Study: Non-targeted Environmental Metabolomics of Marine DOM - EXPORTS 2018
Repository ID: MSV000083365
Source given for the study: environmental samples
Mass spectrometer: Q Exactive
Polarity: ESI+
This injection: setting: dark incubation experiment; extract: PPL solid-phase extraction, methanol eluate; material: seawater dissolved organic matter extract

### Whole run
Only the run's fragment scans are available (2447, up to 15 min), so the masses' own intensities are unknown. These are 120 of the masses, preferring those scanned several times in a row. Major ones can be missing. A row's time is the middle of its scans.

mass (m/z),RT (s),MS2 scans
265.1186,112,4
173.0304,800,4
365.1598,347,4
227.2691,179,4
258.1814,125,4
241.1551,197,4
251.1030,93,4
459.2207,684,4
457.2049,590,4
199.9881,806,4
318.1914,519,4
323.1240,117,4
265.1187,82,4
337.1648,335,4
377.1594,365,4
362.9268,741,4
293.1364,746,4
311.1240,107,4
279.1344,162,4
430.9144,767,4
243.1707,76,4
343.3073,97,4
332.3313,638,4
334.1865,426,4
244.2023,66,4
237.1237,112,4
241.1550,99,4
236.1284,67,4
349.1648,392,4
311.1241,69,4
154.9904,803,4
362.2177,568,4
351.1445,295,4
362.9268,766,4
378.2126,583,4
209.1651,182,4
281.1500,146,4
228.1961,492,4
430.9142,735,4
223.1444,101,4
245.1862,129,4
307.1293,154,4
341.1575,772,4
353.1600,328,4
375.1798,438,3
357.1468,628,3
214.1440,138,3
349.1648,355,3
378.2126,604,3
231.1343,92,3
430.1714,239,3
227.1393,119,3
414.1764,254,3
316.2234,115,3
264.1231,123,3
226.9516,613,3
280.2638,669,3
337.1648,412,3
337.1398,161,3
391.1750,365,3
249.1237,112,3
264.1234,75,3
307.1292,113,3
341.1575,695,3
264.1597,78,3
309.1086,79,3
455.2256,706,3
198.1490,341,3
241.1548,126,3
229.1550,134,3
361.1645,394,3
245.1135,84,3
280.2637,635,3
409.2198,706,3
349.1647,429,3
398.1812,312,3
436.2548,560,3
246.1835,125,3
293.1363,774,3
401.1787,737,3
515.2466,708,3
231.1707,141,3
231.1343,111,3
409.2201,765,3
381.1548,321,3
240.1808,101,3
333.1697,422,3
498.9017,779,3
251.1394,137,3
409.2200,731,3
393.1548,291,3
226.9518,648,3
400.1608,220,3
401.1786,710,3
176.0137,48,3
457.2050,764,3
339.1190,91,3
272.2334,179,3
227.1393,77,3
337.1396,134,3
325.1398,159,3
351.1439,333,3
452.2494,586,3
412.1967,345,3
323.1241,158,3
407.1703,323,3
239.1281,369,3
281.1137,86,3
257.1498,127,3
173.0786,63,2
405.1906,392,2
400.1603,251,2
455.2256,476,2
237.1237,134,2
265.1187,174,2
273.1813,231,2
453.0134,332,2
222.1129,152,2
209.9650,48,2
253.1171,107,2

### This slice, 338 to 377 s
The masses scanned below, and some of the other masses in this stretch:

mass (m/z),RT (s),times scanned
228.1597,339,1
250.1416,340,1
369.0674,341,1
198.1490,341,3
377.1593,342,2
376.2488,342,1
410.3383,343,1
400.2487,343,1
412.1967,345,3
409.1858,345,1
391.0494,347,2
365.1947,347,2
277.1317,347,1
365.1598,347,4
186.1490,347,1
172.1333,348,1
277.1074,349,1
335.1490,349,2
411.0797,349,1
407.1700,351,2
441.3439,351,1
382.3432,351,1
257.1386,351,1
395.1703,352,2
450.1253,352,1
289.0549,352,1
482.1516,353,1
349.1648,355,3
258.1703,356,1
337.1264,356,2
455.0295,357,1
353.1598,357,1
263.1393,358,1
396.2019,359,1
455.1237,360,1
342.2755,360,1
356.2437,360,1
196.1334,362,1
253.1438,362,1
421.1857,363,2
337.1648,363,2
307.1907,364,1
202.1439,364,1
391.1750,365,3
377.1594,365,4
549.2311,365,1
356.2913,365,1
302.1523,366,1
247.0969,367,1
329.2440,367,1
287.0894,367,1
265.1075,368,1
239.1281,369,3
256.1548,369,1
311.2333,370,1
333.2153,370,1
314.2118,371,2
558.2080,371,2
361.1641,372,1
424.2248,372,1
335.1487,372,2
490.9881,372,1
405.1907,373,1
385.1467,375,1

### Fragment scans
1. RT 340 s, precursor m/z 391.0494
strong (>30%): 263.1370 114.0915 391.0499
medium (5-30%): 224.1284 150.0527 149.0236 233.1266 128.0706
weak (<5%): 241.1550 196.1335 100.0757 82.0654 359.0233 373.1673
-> By mass alone: 128.0706 C6H10NO2+, 114.0915 C6H12NO+.

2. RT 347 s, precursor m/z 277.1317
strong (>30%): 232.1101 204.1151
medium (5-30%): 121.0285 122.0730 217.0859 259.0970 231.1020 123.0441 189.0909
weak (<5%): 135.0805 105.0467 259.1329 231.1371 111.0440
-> Likely calcium adduct ion: CaC9H23N3O4+.

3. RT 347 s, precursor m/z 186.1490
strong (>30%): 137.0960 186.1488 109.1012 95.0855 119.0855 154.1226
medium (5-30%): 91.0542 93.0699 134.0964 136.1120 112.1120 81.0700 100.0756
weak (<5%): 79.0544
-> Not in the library, but it fragments like gabapentin (NCC1(CC(=O)O)CCCCC1) offset by +14.0157 = +CH2. Likely C10H19NO2, observed as [M+H]+. The formula is firmer than the structure.
Peak assignments: 79.0544 C6H7+; 81.0700 C6H9+ (loss of C4H11NO2); 91.0542 C7H7+; 93.0699 C7H9+; 95.0855 C7H11+ (loss of C3H9NO2); 109.1012 C8H13+ (loss of C2H7NO2); 112.1120 C7H14N+ (loss of C3H6O2); 119.0855 C9H11+; 136.1120 C9H14N+; 137.0960 C9H13O+; 154.1226 C9H16NO+ (loss of CH4O); 186.1488 C10H20NO2+ (precursor)

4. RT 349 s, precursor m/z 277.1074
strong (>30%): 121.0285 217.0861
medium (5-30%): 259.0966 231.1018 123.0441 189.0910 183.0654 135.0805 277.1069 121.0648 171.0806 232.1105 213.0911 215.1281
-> Composition C15H17O5+; not identified further.
Peak assignments: 121.0285 C7H5O2+ (loss of C8H12O3); 121.0648 C8H9O+ (loss of C7H8O4); 123.0441 C7H7O2+ (loss of C8H10O3); 135.0805 C9H11O+ (loss of C6H6O4); 171.0806 C12H11O+ (loss of C3H6O4); 183.0654 C9H11O4+ (loss of C6H6O); 189.0910 C12H13O2+ (loss of C3H4O3); 213.0911 C14H13O2+ (loss of CH2O2 + H2O); 217.0861 C13H13O3+ (loss of C2H4O2); 231.1018 C14H15O3+ (loss of CH2O2); 259.0966 C15H15O4+ (loss of H2O); 277.1069 C15H17O5+ (precursor)

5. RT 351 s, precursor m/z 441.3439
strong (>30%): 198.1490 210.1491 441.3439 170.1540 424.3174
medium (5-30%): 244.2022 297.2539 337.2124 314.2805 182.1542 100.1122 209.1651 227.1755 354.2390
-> Ion C23H45N4O4+, likely [M+H]+ of C23H44N4O4; structure open.
Peak assignments: 100.1122 C6H14N+; 170.1540 C10H20NO+; 182.1542 C11H20NO+; 198.1490 C11H20NO2+; 209.1651 C12H21N2O+; 210.1491 C12H20NO2+; 227.1755 C12H23N2O2+; 244.2022 C12H26N3O2+ (loss of C11H19NO2); 297.2539 C17H33N2O2+ (loss of C6H12N2O2); 314.2805 C17H36N3O2+ (loss of C6H9NO2); 354.2390 C18H32N3O4+ (loss of C5H13N); 424.3174 C23H42N3O4+ (loss of NH3); 441.3439 C23H45N4O4+ (precursor)

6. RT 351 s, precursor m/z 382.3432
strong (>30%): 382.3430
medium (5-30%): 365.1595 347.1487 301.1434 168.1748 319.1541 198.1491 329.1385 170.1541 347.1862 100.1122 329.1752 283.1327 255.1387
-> By mass alone: 170.1541 C10H20NO+, 168.1748 C11H22N+, 100.1122 C6H14N+.

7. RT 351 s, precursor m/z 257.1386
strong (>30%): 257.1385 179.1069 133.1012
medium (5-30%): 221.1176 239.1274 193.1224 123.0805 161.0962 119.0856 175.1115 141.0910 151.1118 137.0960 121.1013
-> Ion C13H21O5+, likely [M+H]+ of C13H20O5; structure open.
Peak assignments: 119.0856 C9H11+ (loss of C4H10O5); 121.1013 C9H13+ (loss of C4H8O5); 133.1012 C10H13+ (loss of C3H8O5); 137.0960 C9H13O+ (loss of C4H8O4); 141.0910 C8H13O2+ (loss of C5H8O3); 151.1118 C10H15O+ (loss of C3H6O4); 161.0962 C11H13O+; 175.1115 C12H15O+; 179.1069 C11H15O2+ (loss of C2H6O3); 193.1224 C12H17O2+ (loss of CH2O2 + H2O); 221.1176 C13H17O3+ (loss of 2 H2O); 239.1274 C13H19O4+ (loss of H2O); 257.1385 C13H21O5+ (precursor)

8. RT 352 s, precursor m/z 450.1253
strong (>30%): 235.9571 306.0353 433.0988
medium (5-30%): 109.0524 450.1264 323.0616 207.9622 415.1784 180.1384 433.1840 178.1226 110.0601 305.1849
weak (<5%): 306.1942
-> Precursor loses NH3 to 433.0988. By mass alone: 110.0601 C6H8NO+. Tentative formulas, best first: C21H25ClN3O4S+, score 0.42.

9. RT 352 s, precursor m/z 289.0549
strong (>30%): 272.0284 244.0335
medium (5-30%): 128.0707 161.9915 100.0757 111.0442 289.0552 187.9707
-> Ion formula probably C11H18BrN2O2+.
Peak assignments: 100.0757 C5H10NO+ (loss of C6H8BrNO); 111.0442 C6H7O2+ (loss of C5H11BrN2); 128.0707 C6H10NO2+ (loss of C5H8BrN); 161.9915 C5H9BrN+ (loss of C6H9NO2); 187.9707 C6H7BrNO+ (loss of C5H11NO); 244.0335 C10H15BrNO+ (loss of CH3NO); 272.0284 C11H15BrNO2+ (loss of NH3); 289.0552 C11H18BrN2O2+ (precursor)

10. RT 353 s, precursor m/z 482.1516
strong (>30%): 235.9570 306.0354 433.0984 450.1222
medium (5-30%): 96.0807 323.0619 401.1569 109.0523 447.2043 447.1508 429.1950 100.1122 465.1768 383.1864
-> By mass alone: 100.1122 C6H14N+, 96.0807 C6H10N+.

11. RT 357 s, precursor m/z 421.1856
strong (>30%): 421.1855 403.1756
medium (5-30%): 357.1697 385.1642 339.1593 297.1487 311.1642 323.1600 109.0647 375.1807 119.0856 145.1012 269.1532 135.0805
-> Ion C22H29O8+, likely [M+H]+ of C22H28O8; structure open.
Peak assignments: 109.0647 C7H9O+; 119.0856 C9H11+; 135.0805 C9H11O+; 145.1012 C11H13+; 269.1532 C18H21O2+ (loss of C4H8O6); 297.1487 C19H21O3+ (loss of C3H8O5); 311.1642 C20H23O3+ (loss of C2H6O5); 339.1593 C21H23O4+; 357.1697 C21H25O5+ (loss of CH2O2 + H2O); 375.1807 C21H27O6+ (loss of CH2O2); 385.1642 C22H25O6+ (loss of 2 H2O); 403.1756 C22H27O7+ (loss of H2O); 421.1855 C22H29O8+ (precursor)

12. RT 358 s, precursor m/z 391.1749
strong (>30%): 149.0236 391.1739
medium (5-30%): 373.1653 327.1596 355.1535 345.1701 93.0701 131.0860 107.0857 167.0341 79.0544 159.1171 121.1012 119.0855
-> Ion C21H27O7+, likely [M+H]+ of C21H26O7; structure open.
Peak assignments: 79.0544 C6H7+; 93.0701 C7H9+; 107.0857 C8H11+; 119.0855 C9H11+; 121.1012 C9H13+; 131.0860 C10H11+; 149.0236 C8H5O3+; 159.1171 C12H15+; 167.0341 C8H7O4+; 327.1596 C20H23O4+ (loss of CH2O2 + H2O); 345.1701 C20H25O5+ (loss of CH2O2); 355.1535 C21H23O5+ (loss of 2 H2O); 373.1653 C21H25O6+ (loss of H2O); 391.1739 C21H27O7+ (precursor)

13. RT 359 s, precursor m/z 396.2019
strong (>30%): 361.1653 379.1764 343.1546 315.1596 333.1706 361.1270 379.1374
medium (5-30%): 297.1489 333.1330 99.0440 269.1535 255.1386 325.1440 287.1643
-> Ion C20H30NO7+, likely [M+NH4]+ of C20H26O7; structure open.
Peak assignments: 99.0440 C5H7O2+; 255.1386 C17H19O2+; 269.1535 C18H21O2+; 287.1643 C18H23O3+ (loss of C2H7NO4); 297.1489 C19H21O3+; 315.1596 C19H23O4+; 325.1440 C20H21O4+; 333.1330 C18H21O6+; 333.1706 C19H25O5+ (loss of CH5NO2); 343.1546 C20H23O5+ (loss of 2 H2O + NH3); 361.1653 C20H25O6+ (loss of H2O + NH3); 379.1764 C20H27O7+ (loss of NH3)

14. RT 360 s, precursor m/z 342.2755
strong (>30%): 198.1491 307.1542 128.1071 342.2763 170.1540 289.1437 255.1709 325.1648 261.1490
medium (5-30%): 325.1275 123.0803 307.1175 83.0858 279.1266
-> Ion C18H36N3O3+, likely [M+H]+ of C18H35N3O3; structure open.

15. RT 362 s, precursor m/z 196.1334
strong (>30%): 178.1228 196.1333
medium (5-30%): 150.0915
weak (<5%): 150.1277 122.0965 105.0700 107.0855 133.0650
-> Composition C11H18NO2+; not identified further.
Peak assignments: 150.0915 C9H12NO+ (loss of C2H6O); 178.1228 C11H16NO+ (loss of H2O); 196.1333 C11H18NO2+ (precursor)

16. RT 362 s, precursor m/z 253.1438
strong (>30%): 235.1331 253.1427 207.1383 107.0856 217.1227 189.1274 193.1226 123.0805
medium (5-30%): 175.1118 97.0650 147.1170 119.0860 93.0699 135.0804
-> Ion C14H21O4+, likely [M+H]+ of C14H20O4; structure open.
Peak assignments: 93.0699 C7H9+ (loss of C7H12O4); 97.0650 C6H9O+ (loss of C8H12O3); 107.0856 C8H11+ (loss of C6H10O4); 119.0860 C9H11+ (loss of C5H10O4); 135.0804 C9H11O+ (loss of C5H10O3); 147.1170 C11H15+ (loss of C3H6O4); 175.1118 C12H15O+ (loss of C2H6O3); 189.1274 C13H17O+ (loss of CH2O2 + H2O); 193.1226 C12H17O2+ (loss of C2H4O2); 207.1383 C13H19O2+ (loss of CH2O2); 217.1227 C14H17O2+ (loss of 2 H2O); 235.1331 C14H19O3+ (loss of H2O); 253.1427 C14H21O4+ (precursor)

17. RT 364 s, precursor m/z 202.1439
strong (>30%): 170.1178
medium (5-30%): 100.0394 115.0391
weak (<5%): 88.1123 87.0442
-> Ion C10H20NO3+, likely [M+H]+ of C10H19NO3; structure open. Likely class: Fatty Acyls.
Chance of each structure for C10H19NO3 [M+H]+: 0.14 methyl 4-(3-methylbutylamino)-4-oxobutanoate, COC(=O)CCC(=O)NCCC(C)C; 0.12 methyl 4-oxo-4-(pentylamino)butanoate, CCCCCNC(=O)CCC(=O)OC; 0.74 other
Peak assignments: 88.1123 C5H14N+ (loss of C5H6O3); 100.0394 C4H6NO2+ (loss of C6H14O); 115.0391 C5H7O3+ (loss of C5H13N); 170.1178 C9H16NO2+ (loss of CH4O)

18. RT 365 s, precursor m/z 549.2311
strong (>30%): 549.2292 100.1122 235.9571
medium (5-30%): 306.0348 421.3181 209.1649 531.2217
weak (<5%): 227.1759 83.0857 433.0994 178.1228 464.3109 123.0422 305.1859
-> Precursor loses H2O to 531.2217. By mass alone: 100.1122 C6H14N+, 83.0857 C6H11+.

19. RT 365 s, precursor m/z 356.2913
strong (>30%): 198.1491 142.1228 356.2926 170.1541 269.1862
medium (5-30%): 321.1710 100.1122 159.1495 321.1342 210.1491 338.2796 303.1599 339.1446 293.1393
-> Ion C19H38N3O3+, likely [M+H]+ of C19H37N3O3; structure open.
Peak assignments: 100.1122 C6H14N+; 142.1228 C8H16NO+; 159.1495 C8H19N2O+ (loss of C11H19NO2); 170.1541 C10H20NO+ (loss of C9H18N2O2); 198.1491 C11H20NO2+ (loss of C8H18N2O); 210.1491 C12H20NO2+ (loss of C7H18N2O); 269.1862 C14H25N2O3+ (loss of C5H13N); 338.2796 C19H36N3O2+ (loss of H2O); 356.2926 C19H38N3O3+ (precursor)

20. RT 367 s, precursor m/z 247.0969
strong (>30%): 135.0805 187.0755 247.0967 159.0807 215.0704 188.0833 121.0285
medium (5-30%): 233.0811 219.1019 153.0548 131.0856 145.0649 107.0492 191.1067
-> Composition C14H15O4+; not identified further. May be an in-source fragment.
Peak assignments: 107.0492 C7H7O+ (loss of C7H8O3); 121.0285 C7H5O2+ (loss of C7H10O2); 131.0856 C10H11+ (loss of C4H4O4); 135.0805 C9H11O+ (loss of C5H4O3); 145.0649 C10H9O+ (loss of C4H6O3); 153.0548 C8H9O3+ (loss of C6H6O); 159.0807 C11H11O+ (loss of C3H4O3); 187.0755 C12H11O2+ (loss of C2H4O2); 188.0833 C12H12O2+•; 191.1067 C12H15O2+ (loss of C2O2); 215.0704 C13H11O3+ (loss of CH4O); 219.1019 C13H15O3+ (loss of CO); 233.0811 C13H13O4+ (loss of CH2); 247.0967 C14H15O4+ (precursor)

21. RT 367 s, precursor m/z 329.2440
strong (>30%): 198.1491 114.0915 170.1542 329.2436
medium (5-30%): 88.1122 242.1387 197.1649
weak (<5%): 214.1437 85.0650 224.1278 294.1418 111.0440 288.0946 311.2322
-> Ion C17H33N2O4+, likely [M+H]+ of C17H32N2O4; structure open.
Chance of each structure for C17H32N2O4 [M+H]+: 0.21 CCCCCNC(=O)CCCCC(=O)NCCCCCC(=O)O (in silico); 0.79 other
Peak assignments: 85.0650 C5H9O+; 88.1122 C5H14N+; 114.0915 C6H12NO+; 170.1542 C10H20NO+ (loss of C7H13NO3); 197.1649 C11H21N2O+ (loss of C6H12O3); 198.1491 C11H20NO2+ (loss of C6H13NO2); 214.1437 C11H20NO3+ (loss of C6H13NO); 242.1387 C12H20NO4+ (loss of C5H13N); 329.2436 C17H33N2O4+ (precursor)

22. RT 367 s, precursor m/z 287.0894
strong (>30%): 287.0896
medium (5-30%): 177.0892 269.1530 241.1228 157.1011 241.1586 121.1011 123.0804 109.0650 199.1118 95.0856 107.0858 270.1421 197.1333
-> Ion formula probably C14H16NaO5+.
Peak assignments: 95.0856 C7H11+ (loss of C7H5NaO5); 107.0858 C8H11+ (loss of C6H5NaO5); 109.0650 C7H9O+ (loss of C7H7NaO4); 121.1011 C9H13+ (loss of C5H3NaO5); 157.1011 C12H13+ (loss of C2H3NaO5); 287.0896 C14H16NaO5+ (precursor)

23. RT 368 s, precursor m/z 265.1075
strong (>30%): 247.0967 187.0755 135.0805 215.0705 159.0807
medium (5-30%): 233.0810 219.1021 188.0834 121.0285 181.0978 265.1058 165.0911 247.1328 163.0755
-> Composition C14H17O5+; not identified further.
Peak assignments: 121.0285 C7H5O2+ (loss of C7H12O3); 135.0805 C9H11O+ (loss of C5H6O4); 159.0807 C11H11O+ (loss of C3H6O4); 163.0755 C10H11O2+ (loss of C4H6O3); 165.0911 C10H13O2+ (loss of C4H4O3); 187.0755 C12H11O2+ (loss of C2H6O3); 188.0834 C12H12O2+•; 215.0705 C13H11O3+; 219.1021 C13H15O3+ (loss of CH2O2); 233.0810 C13H13O4+ (loss of CH4O); 247.0967 C14H15O4+ (loss of H2O); 265.1058 C14H17O5+ (precursor)

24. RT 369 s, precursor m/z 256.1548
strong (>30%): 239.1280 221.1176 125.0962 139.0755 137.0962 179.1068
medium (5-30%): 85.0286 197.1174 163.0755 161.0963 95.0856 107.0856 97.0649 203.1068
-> Ion C13H22NO4+, likely [M+NH4]+ of C13H18O4; structure open.
Peak assignments: 85.0286 C4H5O2+ (loss of C9H17NO2); 95.0856 C7H11+ (loss of C6H11NO4); 97.0649 C6H9O+ (loss of C7H13NO3); 107.0856 C8H11+ (loss of C5H11NO4); 125.0962 C8H13O+ (loss of C5H9NO3); 137.0962 C9H13O+ (loss of C4H9NO3); 139.0755 C8H11O2+ (loss of C5H11NO2); 161.0963 C11H13O+; 163.0755 C10H11O2+; 179.1068 C11H15O2+ (loss of C2H7NO2); 197.1174 C11H17O3+ (loss of C2H5NO); 203.1068 C13H15O2+ (loss of 2 H2O + NH3); 221.1176 C13H17O3+ (loss of H2O + NH3); 239.1280 C13H19O4+ (loss of NH3)

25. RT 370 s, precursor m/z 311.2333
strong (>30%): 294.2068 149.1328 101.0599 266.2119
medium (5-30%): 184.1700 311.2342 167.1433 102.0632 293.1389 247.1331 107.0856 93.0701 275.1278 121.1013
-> Ion formula probably C17H31N2O3+.
Peak assignments: 93.0701 C7H9+; 101.0599 C5H9O2+; 107.0856 C8H11+; 121.1013 C9H13+ (loss of C8H18N2O3); 149.1328 C11H17+ (loss of C6H14N2O3); 167.1433 C11H19O+ (loss of C6H12N2O2); 184.1700 C11H22NO+ (loss of C6H9NO2); 266.2119 C16H28NO2+ (loss of CH3NO); 294.2068 C17H28NO3+ (loss of NH3); 311.2342 C17H31N2O3+ (precursor)

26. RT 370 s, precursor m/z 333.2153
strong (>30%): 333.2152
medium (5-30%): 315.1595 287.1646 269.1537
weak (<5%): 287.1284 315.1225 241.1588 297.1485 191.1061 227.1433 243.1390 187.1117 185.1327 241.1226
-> Ion formula probably C17H30N2NaO3+. This ion alone may not settle the call.

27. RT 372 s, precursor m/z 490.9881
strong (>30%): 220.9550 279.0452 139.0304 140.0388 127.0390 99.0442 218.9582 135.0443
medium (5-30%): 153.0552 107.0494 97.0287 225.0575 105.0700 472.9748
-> By mass alone: 153.0552 C8H9O3+, 127.0390 C6H7O3+, 107.0494 C7H7O+, 105.0700 C8H9+, 99.0442 C5H7O2+, 97.0287 C5H5O2+.

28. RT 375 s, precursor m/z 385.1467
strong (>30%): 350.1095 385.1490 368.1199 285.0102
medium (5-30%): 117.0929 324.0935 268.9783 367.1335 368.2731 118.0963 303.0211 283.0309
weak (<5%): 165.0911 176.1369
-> Composition C16H26NaO9+; not identified further. This scan alone may not settle the call.

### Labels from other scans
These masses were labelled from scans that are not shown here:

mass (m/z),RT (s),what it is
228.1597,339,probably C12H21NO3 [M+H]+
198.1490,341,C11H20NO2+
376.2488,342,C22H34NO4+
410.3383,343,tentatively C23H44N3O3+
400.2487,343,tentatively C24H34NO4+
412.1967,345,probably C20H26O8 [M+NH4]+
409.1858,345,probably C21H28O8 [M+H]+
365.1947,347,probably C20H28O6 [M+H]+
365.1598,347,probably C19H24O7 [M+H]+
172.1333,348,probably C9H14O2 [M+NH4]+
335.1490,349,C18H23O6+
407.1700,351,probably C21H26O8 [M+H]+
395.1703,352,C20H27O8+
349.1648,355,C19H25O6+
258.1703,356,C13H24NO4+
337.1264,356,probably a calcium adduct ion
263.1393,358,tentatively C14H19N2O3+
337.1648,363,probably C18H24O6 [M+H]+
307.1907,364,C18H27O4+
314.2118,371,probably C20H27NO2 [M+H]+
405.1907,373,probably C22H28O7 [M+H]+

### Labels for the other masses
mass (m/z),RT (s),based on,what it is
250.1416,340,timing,probably [M+Na]+ of the molecule that gives 228.1597 (C12H21NO3)
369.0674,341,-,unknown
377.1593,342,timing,probably [M+H-H2O]+ of the molecule that gives 412.1967 (C20H26O8)
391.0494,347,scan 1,unknown
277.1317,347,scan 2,probably a calcium adduct ion
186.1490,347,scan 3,probably C10H19NO2 [M+H]+
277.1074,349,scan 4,C15H17O5+
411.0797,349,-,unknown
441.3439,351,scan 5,probably C23H44N4O4 [M+H]+
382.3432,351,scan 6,unknown
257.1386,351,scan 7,probably C13H20O5 [M+H]+
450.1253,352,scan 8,unknown
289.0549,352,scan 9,tentatively C11H18BrN2O2+
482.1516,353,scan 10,unknown
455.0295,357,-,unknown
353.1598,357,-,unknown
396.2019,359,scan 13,probably C20H26O7 [M+NH4]+
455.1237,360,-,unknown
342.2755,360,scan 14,probably C18H35N3O3 [M+H]+
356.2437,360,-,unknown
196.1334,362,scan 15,C11H18NO2+
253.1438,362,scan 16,probably C14H20O4 [M+H]+
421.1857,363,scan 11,probably C22H28O8 [M+H]+
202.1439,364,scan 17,probably C10H19NO3 [M+H]+
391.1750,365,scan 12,probably C21H26O7 [M+H]+
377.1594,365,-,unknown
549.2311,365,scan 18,unknown
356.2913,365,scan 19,probably C19H37N3O3 [M+H]+
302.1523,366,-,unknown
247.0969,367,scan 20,C14H15O4+
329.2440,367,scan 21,probably C17H32N2O4 [M+H]+
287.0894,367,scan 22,tentatively C14H16NaO5+
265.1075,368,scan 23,C14H17O5+
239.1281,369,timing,probably [M+H]+ of the molecule that gives 256.1548 (C13H18O4)
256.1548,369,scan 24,probably C13H18O4 [M+NH4]+
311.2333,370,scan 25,tentatively C17H31N2O3+
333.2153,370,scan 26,tentatively C17H30N2NaO3+
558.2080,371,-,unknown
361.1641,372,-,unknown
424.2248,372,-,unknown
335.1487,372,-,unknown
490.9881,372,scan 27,unknown
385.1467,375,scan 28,probably C16H26NaO9+

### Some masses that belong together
- At 339 s, 2 masses probably come from one molecule, C12H21NO3: 228.1597 [M+H]+ and 250.1416 [M+Na]+.
- At 345 s, 2 masses probably come from one molecule, C20H26O8: 412.1967 [M+NH4]+ and 377.1593 [M+H-H2O]+.
- At 369 s, 2 masses probably come from one molecule, C13H18O4: 256.1548 [M+NH4]+ and 239.1281 [M+H]+.